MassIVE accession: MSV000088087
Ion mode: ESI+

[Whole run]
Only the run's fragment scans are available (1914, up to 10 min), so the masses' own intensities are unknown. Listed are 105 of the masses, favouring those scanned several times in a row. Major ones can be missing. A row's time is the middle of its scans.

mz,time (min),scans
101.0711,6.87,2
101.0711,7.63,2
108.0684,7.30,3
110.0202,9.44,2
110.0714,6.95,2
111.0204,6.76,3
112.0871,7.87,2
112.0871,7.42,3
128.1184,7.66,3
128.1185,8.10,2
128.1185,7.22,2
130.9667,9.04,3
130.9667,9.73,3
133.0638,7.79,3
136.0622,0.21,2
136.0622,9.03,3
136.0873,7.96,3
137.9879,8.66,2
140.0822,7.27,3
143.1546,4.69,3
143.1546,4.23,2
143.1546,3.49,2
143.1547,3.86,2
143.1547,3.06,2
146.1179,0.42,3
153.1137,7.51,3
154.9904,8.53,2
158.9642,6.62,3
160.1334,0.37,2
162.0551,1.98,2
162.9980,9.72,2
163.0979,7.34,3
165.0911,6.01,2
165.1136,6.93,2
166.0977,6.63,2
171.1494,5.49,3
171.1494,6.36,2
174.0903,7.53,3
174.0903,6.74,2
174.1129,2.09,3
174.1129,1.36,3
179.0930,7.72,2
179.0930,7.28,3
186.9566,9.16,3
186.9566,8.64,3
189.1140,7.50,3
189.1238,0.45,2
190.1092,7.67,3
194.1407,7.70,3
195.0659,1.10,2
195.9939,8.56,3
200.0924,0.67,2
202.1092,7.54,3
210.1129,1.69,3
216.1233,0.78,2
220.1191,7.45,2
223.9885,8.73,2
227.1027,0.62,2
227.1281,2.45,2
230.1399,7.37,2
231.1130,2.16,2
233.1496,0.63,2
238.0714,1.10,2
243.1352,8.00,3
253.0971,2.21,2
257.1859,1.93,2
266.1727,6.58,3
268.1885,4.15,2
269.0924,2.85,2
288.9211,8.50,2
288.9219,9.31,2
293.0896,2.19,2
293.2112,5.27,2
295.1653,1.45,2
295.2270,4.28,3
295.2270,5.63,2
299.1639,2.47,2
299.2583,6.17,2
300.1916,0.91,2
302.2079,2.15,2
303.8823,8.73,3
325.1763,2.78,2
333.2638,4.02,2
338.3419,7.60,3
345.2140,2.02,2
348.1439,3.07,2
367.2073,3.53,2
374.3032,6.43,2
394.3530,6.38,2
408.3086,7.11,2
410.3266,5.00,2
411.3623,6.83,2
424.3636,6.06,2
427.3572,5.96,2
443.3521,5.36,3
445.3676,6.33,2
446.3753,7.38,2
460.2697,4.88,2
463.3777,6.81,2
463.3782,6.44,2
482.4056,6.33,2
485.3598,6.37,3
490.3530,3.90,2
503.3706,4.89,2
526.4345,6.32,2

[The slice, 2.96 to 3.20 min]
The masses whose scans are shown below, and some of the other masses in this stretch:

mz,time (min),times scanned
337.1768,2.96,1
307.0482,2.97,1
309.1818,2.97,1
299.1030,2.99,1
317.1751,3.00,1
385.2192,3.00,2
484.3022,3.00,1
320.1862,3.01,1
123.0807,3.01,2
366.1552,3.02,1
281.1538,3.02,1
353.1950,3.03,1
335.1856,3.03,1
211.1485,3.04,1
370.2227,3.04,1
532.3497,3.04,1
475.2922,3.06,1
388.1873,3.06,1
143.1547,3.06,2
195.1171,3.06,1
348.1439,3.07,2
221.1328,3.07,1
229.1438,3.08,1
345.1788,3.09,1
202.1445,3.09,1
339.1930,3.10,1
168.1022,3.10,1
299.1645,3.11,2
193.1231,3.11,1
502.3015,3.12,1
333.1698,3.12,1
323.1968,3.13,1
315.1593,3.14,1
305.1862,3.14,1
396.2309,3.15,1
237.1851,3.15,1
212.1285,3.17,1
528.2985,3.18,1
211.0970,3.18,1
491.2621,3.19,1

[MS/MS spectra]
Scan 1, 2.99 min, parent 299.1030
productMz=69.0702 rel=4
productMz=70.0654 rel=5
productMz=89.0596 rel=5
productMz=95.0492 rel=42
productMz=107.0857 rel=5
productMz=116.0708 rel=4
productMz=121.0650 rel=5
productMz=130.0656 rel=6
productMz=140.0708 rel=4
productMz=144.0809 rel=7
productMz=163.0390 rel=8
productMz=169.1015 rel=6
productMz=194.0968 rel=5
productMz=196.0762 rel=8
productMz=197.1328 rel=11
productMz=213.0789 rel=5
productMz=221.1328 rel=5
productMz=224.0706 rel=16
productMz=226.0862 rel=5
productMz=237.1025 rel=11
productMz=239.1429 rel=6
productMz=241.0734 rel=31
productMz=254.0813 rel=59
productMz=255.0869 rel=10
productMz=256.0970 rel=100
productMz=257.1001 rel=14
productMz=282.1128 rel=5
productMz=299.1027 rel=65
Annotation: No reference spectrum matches. Formula candidates: C16H15N2O4+, score 0.76. If right, neutral C16H14N2O4, [M+H]+. Assuming C16H15N2O4+: assigned ions: 256.0970 C15H14NO3+, 254.0813 C15H12NO3+, 237.1025 C15H13N2O+, 226.0862 C14H12NO2+, 224.0706 C14H10NO2+, 196.0762 C13H10NO+, 194.0968 C14H12N+, 169.1015 C13H13+, 163.0390 C9H7O3+, 144.0809 C10H10N+, 140.0708 C7H10NO2+, 130.0656 C9H8N+, 121.0650 C8H9O+, 107.0857 C8H11+, 95.0492 C6H7O+, 70.0654 C4H8N+, 69.0702 C5H9+. Losses from the precursor: HNCO to 256.0970, CH3NO to 254.0813, C2H5NO2 to 224.0706.

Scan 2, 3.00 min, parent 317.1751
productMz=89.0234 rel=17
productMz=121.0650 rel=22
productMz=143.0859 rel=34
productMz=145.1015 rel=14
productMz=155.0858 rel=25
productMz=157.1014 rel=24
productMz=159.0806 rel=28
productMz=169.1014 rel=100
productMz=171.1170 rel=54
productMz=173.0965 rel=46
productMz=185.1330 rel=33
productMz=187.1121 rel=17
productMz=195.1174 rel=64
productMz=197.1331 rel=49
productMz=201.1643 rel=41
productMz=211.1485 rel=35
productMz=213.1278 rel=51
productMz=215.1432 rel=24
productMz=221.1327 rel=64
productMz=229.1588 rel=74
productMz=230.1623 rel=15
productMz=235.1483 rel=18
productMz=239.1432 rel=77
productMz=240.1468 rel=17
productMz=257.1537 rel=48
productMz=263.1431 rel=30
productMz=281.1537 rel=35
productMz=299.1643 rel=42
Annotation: Composition C19H25O4+; not identified further. Estimated probability 1.00.
Peak formulas, by exact mass:
  89.0234 C3H5O3+
  121.0650 C8H9O+
  143.0859 C11H11+
  145.1015 C11H13+
  155.0858 C12H11+
  157.1014 C12H13+
  159.0806 C11H11O+
  169.1014 C13H13+
  171.1170 C13H15+
  173.0965 C12H13O+
  185.1330 C14H17+
  187.1121 C13H15O+
  195.1174 C15H15+
  197.1331 C15H17+
  201.1643 C15H21+
  211.1485 C16H19+
  213.1278 C15H17O+
  215.1432 C15H19O+
  221.1327 C17H17+
  229.1588 C16H21O+ loss of C3H4O3
  235.1483 C18H19+
  239.1432 C17H19O+ loss of C2H6O3
  257.1537 C17H21O2+ loss of C2H4O2
  263.1431 C19H19O+ loss of 3 H2O
  281.1537 C19H21O2+ loss of 2 H2O
  299.1643 C19H23O3+ loss of H2O

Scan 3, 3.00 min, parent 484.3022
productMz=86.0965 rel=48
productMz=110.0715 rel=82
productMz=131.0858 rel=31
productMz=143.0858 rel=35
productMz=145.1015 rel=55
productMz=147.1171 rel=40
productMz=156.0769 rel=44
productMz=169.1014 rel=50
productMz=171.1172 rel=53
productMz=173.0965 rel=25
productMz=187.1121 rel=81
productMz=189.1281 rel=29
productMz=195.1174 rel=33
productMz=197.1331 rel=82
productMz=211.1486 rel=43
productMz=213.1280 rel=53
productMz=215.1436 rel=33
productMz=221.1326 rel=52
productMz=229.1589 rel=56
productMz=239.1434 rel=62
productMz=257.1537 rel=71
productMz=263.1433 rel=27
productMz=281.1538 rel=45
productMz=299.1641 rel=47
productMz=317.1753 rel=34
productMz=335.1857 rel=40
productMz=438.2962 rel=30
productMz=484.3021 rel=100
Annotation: Likely formula C24H41N3O7 ([M+H]+, ion C24H42N3O7+). A better scan would help confirm this. Estimated probability 0.77.
Peak formulas, by exact mass:
  86.0965 C5H12N+
  110.0715 C5H8N3+
  131.0858 C10H11+
  143.0858 C11H11+
  145.1015 C11H13+
  147.1171 C11H15+
  156.0769 C6H10N3O2+
  169.1014 C13H13+
  171.1172 C13H15+
  173.0965 C12H13O+
  187.1121 C13H15O+
  189.1281 C13H17O+
  195.1174 C15H15+
  197.1331 C15H17+
  211.1486 C16H19+
  213.1280 C15H17O+
  215.1436 C15H19O+
  221.1326 C17H17+
  229.1589 C16H21O+
  239.1434 C17H19O+
  257.1537 C17H21O2+
  263.1433 C19H19O+
  335.1857 C19H27O5+
  438.2962 C23H40N3O5+ loss of CH2O2
  484.3021 C24H42N3O7+ (precursor)

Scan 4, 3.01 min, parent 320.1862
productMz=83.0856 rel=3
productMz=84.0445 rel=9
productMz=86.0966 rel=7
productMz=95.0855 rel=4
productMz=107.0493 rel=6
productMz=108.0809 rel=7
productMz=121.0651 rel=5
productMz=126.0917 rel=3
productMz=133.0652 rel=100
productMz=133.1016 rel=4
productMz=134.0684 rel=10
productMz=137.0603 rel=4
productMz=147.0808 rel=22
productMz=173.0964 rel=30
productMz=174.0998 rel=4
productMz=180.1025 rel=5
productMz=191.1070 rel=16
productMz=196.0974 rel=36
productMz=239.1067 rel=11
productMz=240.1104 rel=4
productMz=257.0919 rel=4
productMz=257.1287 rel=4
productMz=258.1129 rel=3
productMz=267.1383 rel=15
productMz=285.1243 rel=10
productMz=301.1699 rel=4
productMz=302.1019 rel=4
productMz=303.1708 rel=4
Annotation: Composition C18H26NO4+; not identified further. Estimated probability 1.00.
Peak formulas, by exact mass:
  107.0493 C7H7O+
  121.0651 C8H9O+
  133.0652 C9H9O+
  133.1016 C10H13+
  147.0808 C10H11O+
  173.0964 C12H13O+
  180.1025 C10H14NO2+
  191.1070 C12H15O2+
  196.0974 C10H14NO3+
  239.1067 C16H15O2+
  267.1383 C18H19O2+ loss of 2 H2O + NH3

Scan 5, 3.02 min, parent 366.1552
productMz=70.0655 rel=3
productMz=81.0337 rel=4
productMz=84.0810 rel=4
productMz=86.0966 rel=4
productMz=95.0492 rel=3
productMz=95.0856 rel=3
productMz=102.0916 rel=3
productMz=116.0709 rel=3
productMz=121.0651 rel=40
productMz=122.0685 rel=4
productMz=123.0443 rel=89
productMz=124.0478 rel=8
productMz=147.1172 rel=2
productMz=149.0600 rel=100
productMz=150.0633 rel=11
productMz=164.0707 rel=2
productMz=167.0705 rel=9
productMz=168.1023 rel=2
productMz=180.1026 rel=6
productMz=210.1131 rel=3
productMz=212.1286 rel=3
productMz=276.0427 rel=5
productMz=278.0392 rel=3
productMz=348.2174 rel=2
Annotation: Likely formula C18H20O7 ([M+NH4]+, ion C18H24NO7+). Estimated probability 0.90.
Peak formulas, by exact mass:
  121.0651 C8H9O+
  123.0443 C7H7O2+
  149.0600 C9H9O2+
  167.0705 C9H11O3+
  180.1026 C10H14NO2+

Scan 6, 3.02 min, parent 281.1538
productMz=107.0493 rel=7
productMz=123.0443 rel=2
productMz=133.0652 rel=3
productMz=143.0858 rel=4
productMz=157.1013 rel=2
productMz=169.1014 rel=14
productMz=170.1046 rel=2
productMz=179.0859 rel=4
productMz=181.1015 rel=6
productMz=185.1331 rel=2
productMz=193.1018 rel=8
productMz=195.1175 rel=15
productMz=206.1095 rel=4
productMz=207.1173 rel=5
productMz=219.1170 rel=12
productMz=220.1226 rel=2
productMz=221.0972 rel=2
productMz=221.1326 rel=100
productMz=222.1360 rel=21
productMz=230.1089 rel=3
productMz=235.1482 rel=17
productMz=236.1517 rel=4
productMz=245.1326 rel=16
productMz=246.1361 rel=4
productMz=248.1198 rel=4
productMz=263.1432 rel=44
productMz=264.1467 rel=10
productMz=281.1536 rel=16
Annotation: Composition C19H21O2+; not identified further. Estimated probability 1.00.
Peak formulas, by exact mass:
  107.0493 C7H7O+
  169.1014 C13H13+
  179.0859 C14H11+
  181.1015 C14H13+
  193.1018 C15H13+ loss of C4H8O2
  195.1175 C15H15+ loss of C4H6O2
  207.1173 C16H15+ loss of C3H6O2
  219.1170 C17H15+ loss of C2H6O2
  221.1326 C17H17+ loss of C2H4O2
  235.1482 C18H19+ loss of CH2O2
  245.1326 C19H17+ loss of 2 H2O
  263.1432 C19H19O+ loss of H2O
  281.1536 C19H21O2+ (precursor)

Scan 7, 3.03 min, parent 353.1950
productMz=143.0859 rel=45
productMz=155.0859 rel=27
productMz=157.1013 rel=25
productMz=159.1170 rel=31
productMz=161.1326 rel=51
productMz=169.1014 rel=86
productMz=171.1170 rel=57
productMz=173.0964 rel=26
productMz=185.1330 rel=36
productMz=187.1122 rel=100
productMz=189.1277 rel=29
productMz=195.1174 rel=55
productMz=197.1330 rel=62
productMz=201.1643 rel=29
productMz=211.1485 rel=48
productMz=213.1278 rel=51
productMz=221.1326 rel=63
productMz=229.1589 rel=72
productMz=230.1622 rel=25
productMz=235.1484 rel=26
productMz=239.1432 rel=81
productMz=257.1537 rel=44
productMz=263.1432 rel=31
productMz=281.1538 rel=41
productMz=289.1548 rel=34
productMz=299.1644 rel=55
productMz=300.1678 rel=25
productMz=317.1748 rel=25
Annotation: Likely calcium adduct ion: CaC13H33N2O6+. Estimated probability 0.50.

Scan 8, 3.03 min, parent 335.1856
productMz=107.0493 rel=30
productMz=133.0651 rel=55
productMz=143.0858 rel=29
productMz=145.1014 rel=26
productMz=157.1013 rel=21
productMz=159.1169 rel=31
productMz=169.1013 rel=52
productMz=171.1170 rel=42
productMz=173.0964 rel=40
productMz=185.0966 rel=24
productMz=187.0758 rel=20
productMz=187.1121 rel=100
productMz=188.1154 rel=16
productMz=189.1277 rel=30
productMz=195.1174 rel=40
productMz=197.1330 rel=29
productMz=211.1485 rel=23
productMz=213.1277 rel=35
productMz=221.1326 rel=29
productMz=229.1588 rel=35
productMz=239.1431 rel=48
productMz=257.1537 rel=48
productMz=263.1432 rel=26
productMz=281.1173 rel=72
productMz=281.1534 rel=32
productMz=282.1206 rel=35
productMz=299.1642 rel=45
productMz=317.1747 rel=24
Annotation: Composition C19H27O5+; not identified further. Estimated probability 0.98.
Peak formulas, by exact mass:
  107.0493 C7H7O+
  133.0651 C9H9O+
  143.0858 C11H11+
  145.1014 C11H13+
  157.1013 C12H13+
  159.1169 C12H15+
  169.1013 C13H13+
  171.1170 C13H15+
  173.0964 C12H13O+
  185.0966 C13H13O+
  187.0758 C12H11O2+
  187.1121 C13H15O+
  189.1277 C13H17O+
  197.1330 C15H17+
  211.1485 C16H19+
  213.1277 C15H17O+
  221.1326 C17H17+
  229.1588 C16H21O+
  239.1431 C17H19O+
  257.1537 C17H21O2+ loss of C2H6O3
  263.1432 C19H19O+
  281.1534 C19H21O2+ loss of 3 H2O
  299.1642 C19H23O3+ loss of 2 H2O
  317.1747 C19H25O4+ loss of H2O

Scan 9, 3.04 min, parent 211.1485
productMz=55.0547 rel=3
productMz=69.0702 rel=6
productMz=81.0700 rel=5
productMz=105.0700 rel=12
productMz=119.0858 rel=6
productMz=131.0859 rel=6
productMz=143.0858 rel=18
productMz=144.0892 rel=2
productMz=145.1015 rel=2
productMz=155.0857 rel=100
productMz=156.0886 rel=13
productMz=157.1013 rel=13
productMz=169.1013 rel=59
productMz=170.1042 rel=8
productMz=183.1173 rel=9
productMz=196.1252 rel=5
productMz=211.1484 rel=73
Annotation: Composition C16H19+; not identified further. Estimated probability 0.99.
Peak formulas, by exact mass:
  69.0702 C5H9+
  81.0700 C6H9+
  105.0700 C8H9+
  119.0858 C9H11+ loss of C7H8
  131.0859 C10H11+ loss of C6H8
  143.0858 C11H11+ loss of C5H8
  155.0857 C12H11+ loss of C4H8
  157.1013 C12H13+ loss of C4H6
  169.1013 C13H13+ loss of C3H6
  183.1173 C14H15+ loss of C2H4
  211.1484 C16H19+ (precursor)

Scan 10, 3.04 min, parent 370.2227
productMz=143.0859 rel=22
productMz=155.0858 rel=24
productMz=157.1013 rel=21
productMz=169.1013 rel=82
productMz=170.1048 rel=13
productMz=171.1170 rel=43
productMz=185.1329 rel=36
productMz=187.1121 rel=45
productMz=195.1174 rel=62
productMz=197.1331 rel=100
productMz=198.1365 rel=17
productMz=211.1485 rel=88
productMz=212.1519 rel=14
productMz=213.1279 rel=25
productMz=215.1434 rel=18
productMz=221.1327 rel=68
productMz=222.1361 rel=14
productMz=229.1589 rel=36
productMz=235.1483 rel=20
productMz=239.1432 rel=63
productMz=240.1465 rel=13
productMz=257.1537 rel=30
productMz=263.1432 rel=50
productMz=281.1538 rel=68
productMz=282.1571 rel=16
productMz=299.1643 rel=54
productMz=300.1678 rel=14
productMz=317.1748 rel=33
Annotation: Likely formula C19H28O6 ([M+NH4]+, ion C19H32NO6+). Estimated probability 0.93.
Peak formulas, by exact mass:
  143.0859 C11H11+
  155.0858 C12H11+
  157.1013 C12H13+
  169.1013 C13H13+
  171.1170 C13H15+
  185.1329 C14H17+
  187.1121 C13H15O+
  195.1174 C15H15+
  197.1331 C15H17+
  211.1485 C16H19+
  221.1327 C17H17+
  229.1589 C16H21O+
  235.1483 C18H19+
  239.1432 C17H19O+
  257.1537 C17H21O2+
  281.1538 C19H21O2+
  299.1643 C19H23O3+
  317.1748 C19H25O4+ loss of 2 H2O + NH3

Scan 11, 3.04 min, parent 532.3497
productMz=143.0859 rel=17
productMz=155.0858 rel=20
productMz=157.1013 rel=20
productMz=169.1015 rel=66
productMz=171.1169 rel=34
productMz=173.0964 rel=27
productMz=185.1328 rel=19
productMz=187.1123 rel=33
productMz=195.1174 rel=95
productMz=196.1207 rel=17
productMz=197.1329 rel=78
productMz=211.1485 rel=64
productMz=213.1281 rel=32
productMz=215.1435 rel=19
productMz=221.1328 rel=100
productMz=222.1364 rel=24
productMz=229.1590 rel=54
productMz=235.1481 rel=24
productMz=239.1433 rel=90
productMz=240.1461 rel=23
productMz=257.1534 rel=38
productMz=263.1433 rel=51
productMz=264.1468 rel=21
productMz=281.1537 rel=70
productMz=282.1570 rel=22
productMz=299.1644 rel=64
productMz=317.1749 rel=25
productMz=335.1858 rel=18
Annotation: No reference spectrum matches. Formula: undetermined. Low-mass fragments fit 171.1169 C13H15+, 169.1015 C13H13+, 157.1013 C12H13+, 155.0858 C12H11+, 143.0859 C11H11+.

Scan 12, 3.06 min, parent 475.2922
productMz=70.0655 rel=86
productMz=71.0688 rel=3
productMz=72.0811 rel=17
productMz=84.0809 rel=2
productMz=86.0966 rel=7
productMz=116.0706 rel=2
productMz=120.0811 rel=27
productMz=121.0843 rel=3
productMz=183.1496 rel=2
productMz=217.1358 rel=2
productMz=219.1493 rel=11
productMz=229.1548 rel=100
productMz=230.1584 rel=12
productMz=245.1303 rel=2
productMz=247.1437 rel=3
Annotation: Composition C25H39N4O5+; not identified further. Estimated probability 1.00.
Peak formulas, by exact mass:
  70.0655 C4H8N+
  72.0811 C4H10N+
  86.0966 C5H12N+
  120.0811 C8H10N+
  219.1493 C13H19N2O+
  229.1548 C11H21N2O3+

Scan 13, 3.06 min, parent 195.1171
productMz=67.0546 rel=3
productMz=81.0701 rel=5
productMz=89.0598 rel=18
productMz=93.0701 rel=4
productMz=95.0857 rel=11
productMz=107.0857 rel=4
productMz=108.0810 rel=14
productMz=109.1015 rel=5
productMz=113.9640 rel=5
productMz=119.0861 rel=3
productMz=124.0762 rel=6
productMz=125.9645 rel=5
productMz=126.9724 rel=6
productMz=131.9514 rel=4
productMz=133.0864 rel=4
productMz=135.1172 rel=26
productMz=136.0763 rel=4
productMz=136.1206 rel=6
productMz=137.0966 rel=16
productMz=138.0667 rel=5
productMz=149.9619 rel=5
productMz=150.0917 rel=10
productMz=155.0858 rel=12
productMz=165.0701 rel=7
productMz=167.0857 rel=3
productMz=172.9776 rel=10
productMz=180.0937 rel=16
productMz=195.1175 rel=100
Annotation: Best ion formula, uncertain: C15H15+. The call may need more than this one scan.

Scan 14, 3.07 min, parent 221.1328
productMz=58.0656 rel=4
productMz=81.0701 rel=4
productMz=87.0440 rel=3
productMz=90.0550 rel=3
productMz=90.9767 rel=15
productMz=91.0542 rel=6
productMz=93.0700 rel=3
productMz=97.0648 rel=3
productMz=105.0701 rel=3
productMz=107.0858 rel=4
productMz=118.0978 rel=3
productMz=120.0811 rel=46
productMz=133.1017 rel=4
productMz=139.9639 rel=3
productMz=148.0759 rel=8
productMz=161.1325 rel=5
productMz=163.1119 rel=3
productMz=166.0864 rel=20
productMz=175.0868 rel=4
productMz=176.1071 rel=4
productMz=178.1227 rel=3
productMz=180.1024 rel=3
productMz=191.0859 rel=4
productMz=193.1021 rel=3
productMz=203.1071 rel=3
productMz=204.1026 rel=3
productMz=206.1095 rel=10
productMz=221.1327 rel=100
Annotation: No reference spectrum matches. Formula: undetermined. Low-mass fragments fit 91.0542 C7H7+, 90.0550 C3H8NO2+, 87.0440 C4H7O2+, 58.0656 C3H8N+.

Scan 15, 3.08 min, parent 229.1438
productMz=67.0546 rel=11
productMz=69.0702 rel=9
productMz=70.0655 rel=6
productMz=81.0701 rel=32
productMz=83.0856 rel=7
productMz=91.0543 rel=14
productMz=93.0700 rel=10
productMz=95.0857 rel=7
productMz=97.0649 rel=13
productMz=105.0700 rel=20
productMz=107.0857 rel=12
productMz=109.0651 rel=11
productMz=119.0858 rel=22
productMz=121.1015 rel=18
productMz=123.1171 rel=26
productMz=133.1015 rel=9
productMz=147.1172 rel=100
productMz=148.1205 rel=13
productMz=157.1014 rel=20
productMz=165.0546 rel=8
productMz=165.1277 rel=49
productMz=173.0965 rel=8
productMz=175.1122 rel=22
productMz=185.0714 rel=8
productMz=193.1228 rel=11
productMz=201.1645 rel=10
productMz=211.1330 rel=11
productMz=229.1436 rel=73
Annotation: [M+H]+ of C12H20O4. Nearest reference: FA 12:2;O2; the fit is partial.
Peak formulas, by exact mass:
  67.0546 C5H7+
  69.0702 C5H9+
  81.0701 C6H9+
  83.0856 C6H11+
  91.0543 C7H7+
  93.0700 C7H9+
  95.0857 C7H11+
  97.0649 C6H9O+
  105.0700 C8H9+
  107.0857 C8H11+
  109.0651 C7H9O+
  119.0858 C9H11+
  121.1015 C9H13+
  123.1171 C9H15+
  133.1015 C10H13+
  147.1172 C11H15+
  157.1014 C12H13+
  165.1277 C11H17O+ loss of CH2O2 + H2O
  175.1122 C12H15O+ loss of 3 H2O
  193.1228 C12H17O2+ loss of 2 H2O
  229.1436 C12H21O4+ (precursor)

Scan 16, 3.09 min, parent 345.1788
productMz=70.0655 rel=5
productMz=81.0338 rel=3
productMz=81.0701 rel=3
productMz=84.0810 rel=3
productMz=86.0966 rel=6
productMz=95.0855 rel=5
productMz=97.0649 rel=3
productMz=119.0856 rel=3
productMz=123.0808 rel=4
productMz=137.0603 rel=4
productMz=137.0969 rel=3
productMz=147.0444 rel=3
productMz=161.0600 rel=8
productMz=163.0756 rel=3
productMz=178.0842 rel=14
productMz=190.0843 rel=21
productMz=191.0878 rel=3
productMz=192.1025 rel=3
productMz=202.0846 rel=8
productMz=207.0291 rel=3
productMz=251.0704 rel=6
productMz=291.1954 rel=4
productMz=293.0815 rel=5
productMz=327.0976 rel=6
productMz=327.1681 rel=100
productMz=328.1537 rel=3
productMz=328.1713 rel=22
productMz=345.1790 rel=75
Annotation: Best ion formula, uncertain: C17H26N2NaO4+. Estimated probability 0.51.
Chance of each structure for C17H26N2O4 [M+Na]+:
  CC(=O)C1CN(CN2CC(C(C)=O)C(C(C)=O)C2)CC1C(C)=O: 0.06
  1,5-bis(7-oxoazepan-2-yl)pentane-1,5-dione, O=C1CCCCC(C(=O)CCCC(=O)C2CCCCC(=O)N2)N1: 0.05
  something else: 0.89
Peak formulas, by exact mass:
  70.0655 C4H8N+
  86.0966 C5H12N+
  95.0855 C7H11+
  161.0600 C10H9O2+
  178.0842 C8H13NNaO2+
  190.0843 C9H13NNaO2+
  202.0846 C10H13NNaO2+
  327.1681 C17H24N2NaO3+ loss of H2O
  345.1790 C17H26N2NaO4+ (precursor)

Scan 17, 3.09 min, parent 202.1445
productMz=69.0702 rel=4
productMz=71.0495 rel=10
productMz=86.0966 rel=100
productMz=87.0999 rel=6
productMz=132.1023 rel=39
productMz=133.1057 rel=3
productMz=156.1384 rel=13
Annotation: Likely formula C10H19NO3 ([M+H]+, ion C10H20NO3+). Estimated probability 0.99.
Peak formulas, by exact mass:
  71.0495 C4H7O+
  86.0966 C5H12N+
  132.1023 C6H14NO2+ loss of C4H6O
  156.1384 C9H18NO+ loss of CH2O2

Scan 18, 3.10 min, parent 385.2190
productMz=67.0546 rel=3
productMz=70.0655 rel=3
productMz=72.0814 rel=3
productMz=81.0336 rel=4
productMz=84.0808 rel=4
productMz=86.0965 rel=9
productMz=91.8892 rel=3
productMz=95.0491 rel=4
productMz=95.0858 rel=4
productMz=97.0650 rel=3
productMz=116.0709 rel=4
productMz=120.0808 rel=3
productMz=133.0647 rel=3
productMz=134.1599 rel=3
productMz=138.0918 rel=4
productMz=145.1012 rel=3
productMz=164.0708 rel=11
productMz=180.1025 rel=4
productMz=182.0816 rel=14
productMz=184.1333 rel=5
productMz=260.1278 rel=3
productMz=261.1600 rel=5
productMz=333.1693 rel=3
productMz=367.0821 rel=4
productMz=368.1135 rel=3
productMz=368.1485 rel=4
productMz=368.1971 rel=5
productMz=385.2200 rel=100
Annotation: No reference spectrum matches. Formula: undetermined. Low-mass fragments fit 145.1012 C11H13+, 138.0918 C8H12NO+, 133.0647 C9H9O+, 120.0808 C8H10N+, 116.0709 C5H10NO2+, 97.0650 C6H9O+, 95.0858 C7H11+, 95.0491 C6H7O+, 86.0965 C5H12N+, 84.0808 C5H10N+, 81.0336 C5H5O+, 72.0814 C4H10N+, 70.0655 C4H8N+, 67.0546 C5H7+. Possible markers: 120.0808 (phenylalanine immonium), 86.0965 (leucine or isoleucine immonium), 84.0808 (lysine or pipecolate immonium).

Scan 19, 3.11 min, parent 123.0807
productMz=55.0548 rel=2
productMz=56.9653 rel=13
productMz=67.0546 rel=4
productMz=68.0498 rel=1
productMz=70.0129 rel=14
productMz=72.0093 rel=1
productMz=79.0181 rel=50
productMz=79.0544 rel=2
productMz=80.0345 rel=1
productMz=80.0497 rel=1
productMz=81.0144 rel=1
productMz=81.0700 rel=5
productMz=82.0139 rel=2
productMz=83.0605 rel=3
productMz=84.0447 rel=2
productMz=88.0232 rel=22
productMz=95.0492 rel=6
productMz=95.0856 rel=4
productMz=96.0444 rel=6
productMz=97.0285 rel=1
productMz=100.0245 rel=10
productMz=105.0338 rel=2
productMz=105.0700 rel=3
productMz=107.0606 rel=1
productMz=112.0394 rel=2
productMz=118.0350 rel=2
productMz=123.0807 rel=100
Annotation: Likely formula C8H10O ([M+H]+, ion C8H11O+).

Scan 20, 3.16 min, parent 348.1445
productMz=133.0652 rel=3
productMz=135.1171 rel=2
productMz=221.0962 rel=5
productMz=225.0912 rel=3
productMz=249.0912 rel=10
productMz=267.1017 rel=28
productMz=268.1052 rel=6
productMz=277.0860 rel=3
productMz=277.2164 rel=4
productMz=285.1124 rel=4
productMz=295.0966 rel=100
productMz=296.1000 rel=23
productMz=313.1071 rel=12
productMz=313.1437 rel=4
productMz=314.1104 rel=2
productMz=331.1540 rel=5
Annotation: Likely formula C18H18O6 ([M+NH4]+, ion C18H22NO6+). Estimated probability 0.98.
Chance of each structure for C18H18O6 [M+NH4]+:
  O=C(O)CCc1ccc(O)c(-c2cc(CCC(=O)O)ccc2O)c1: 0.21
  2,2-bis(3-hydroxyphenyl)hexanedioic acid, O=C(O)CCCC(C(=O)O)(c1cccc(O)c1)c1cccc(O)c1: 0.05
  something else: 0.74
Peak formulas, by exact mass:
  221.0962 C16H13O+
  249.0912 C17H13O2+
  267.1017 C17H15O3+
  295.0966 C18H15O4+ loss of 2 H2O + NH3
  313.1071 C18H17O5+ loss of H2O + NH3

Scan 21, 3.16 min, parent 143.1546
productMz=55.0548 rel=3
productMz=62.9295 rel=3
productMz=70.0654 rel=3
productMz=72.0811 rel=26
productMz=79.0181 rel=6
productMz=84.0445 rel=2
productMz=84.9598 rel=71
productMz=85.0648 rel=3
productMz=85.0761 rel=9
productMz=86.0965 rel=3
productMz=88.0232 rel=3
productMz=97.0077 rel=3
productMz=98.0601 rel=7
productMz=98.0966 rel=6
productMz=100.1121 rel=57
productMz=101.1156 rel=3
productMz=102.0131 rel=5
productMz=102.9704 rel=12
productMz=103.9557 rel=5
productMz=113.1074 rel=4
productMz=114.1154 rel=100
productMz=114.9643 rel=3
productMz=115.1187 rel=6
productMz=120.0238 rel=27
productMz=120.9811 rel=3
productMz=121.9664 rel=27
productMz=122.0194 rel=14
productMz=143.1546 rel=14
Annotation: Likely formula C8H18N2 ([M+H]+, ion C8H19N2+). Estimated probability 0.73.
Peak formulas, by exact mass:
  72.0811 C4H10N+ loss of C4H9N
  85.0761 C4H9N2+ loss of C4H10
  98.0966 C6H12N+ loss of C2H7N
  100.1121 C6H14N+ loss of C2H5N
  113.1074 C6H13N2+ loss of C2H6
  143.1546 C8H19N2+ (precursor)

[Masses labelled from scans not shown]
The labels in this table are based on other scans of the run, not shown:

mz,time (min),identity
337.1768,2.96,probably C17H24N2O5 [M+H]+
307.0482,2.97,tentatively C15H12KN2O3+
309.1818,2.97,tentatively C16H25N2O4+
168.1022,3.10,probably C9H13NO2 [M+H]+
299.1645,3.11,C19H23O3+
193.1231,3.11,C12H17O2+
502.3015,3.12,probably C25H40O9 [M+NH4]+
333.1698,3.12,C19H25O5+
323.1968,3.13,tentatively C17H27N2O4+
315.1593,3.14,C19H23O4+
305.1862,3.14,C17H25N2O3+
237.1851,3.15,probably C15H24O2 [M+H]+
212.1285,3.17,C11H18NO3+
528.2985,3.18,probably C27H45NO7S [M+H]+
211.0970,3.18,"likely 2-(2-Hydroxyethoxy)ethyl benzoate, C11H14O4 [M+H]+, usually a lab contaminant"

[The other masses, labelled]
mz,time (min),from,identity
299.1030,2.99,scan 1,not assigned
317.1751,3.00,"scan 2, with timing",probably [M+H-2H2O]+ of the molecule that gives 370.2227 (C19H28O6)
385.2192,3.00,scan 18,not assigned
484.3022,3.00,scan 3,probably C24H41N3O7 [M+H]+
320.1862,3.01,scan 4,C18H26NO4+
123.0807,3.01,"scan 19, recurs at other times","probably C8H10O [M+H]+ (perhaps background, or a peak's tail)"
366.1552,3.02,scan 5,probably C18H20O7 [M+NH4]+
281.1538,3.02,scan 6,C19H21O2+
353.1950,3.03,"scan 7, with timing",probably [M+H]+ of the molecule that gives 370.2227 (C19H28O6)
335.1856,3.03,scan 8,C19H27O5+
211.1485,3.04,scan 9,C16H19+
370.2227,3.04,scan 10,probably C19H28O6 [M+NH4]+
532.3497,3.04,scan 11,not assigned
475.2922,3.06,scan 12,C25H39N4O5+
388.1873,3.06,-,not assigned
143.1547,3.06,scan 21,probably C8H18N2 [M+H]+
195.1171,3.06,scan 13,tentatively C15H15+
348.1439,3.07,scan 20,probably C18H18O6 [M+NH4]+
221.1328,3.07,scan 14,not assigned
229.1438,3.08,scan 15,"tentatively FA 12:2;O2 or an isomer, C12H20O4 [M+H]+"
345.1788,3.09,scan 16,tentatively C17H26N2NaO4+
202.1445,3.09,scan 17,probably C10H19NO3 [M+H]+
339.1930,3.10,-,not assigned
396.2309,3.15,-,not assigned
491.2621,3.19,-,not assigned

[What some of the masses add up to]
- At 3.04 min, 3 masses probably come from one molecule, C19H28O6: 370.2227 [M+NH4]+, 353.1950 [M+H]+ and 317.1751 [M+H-2H2O]+.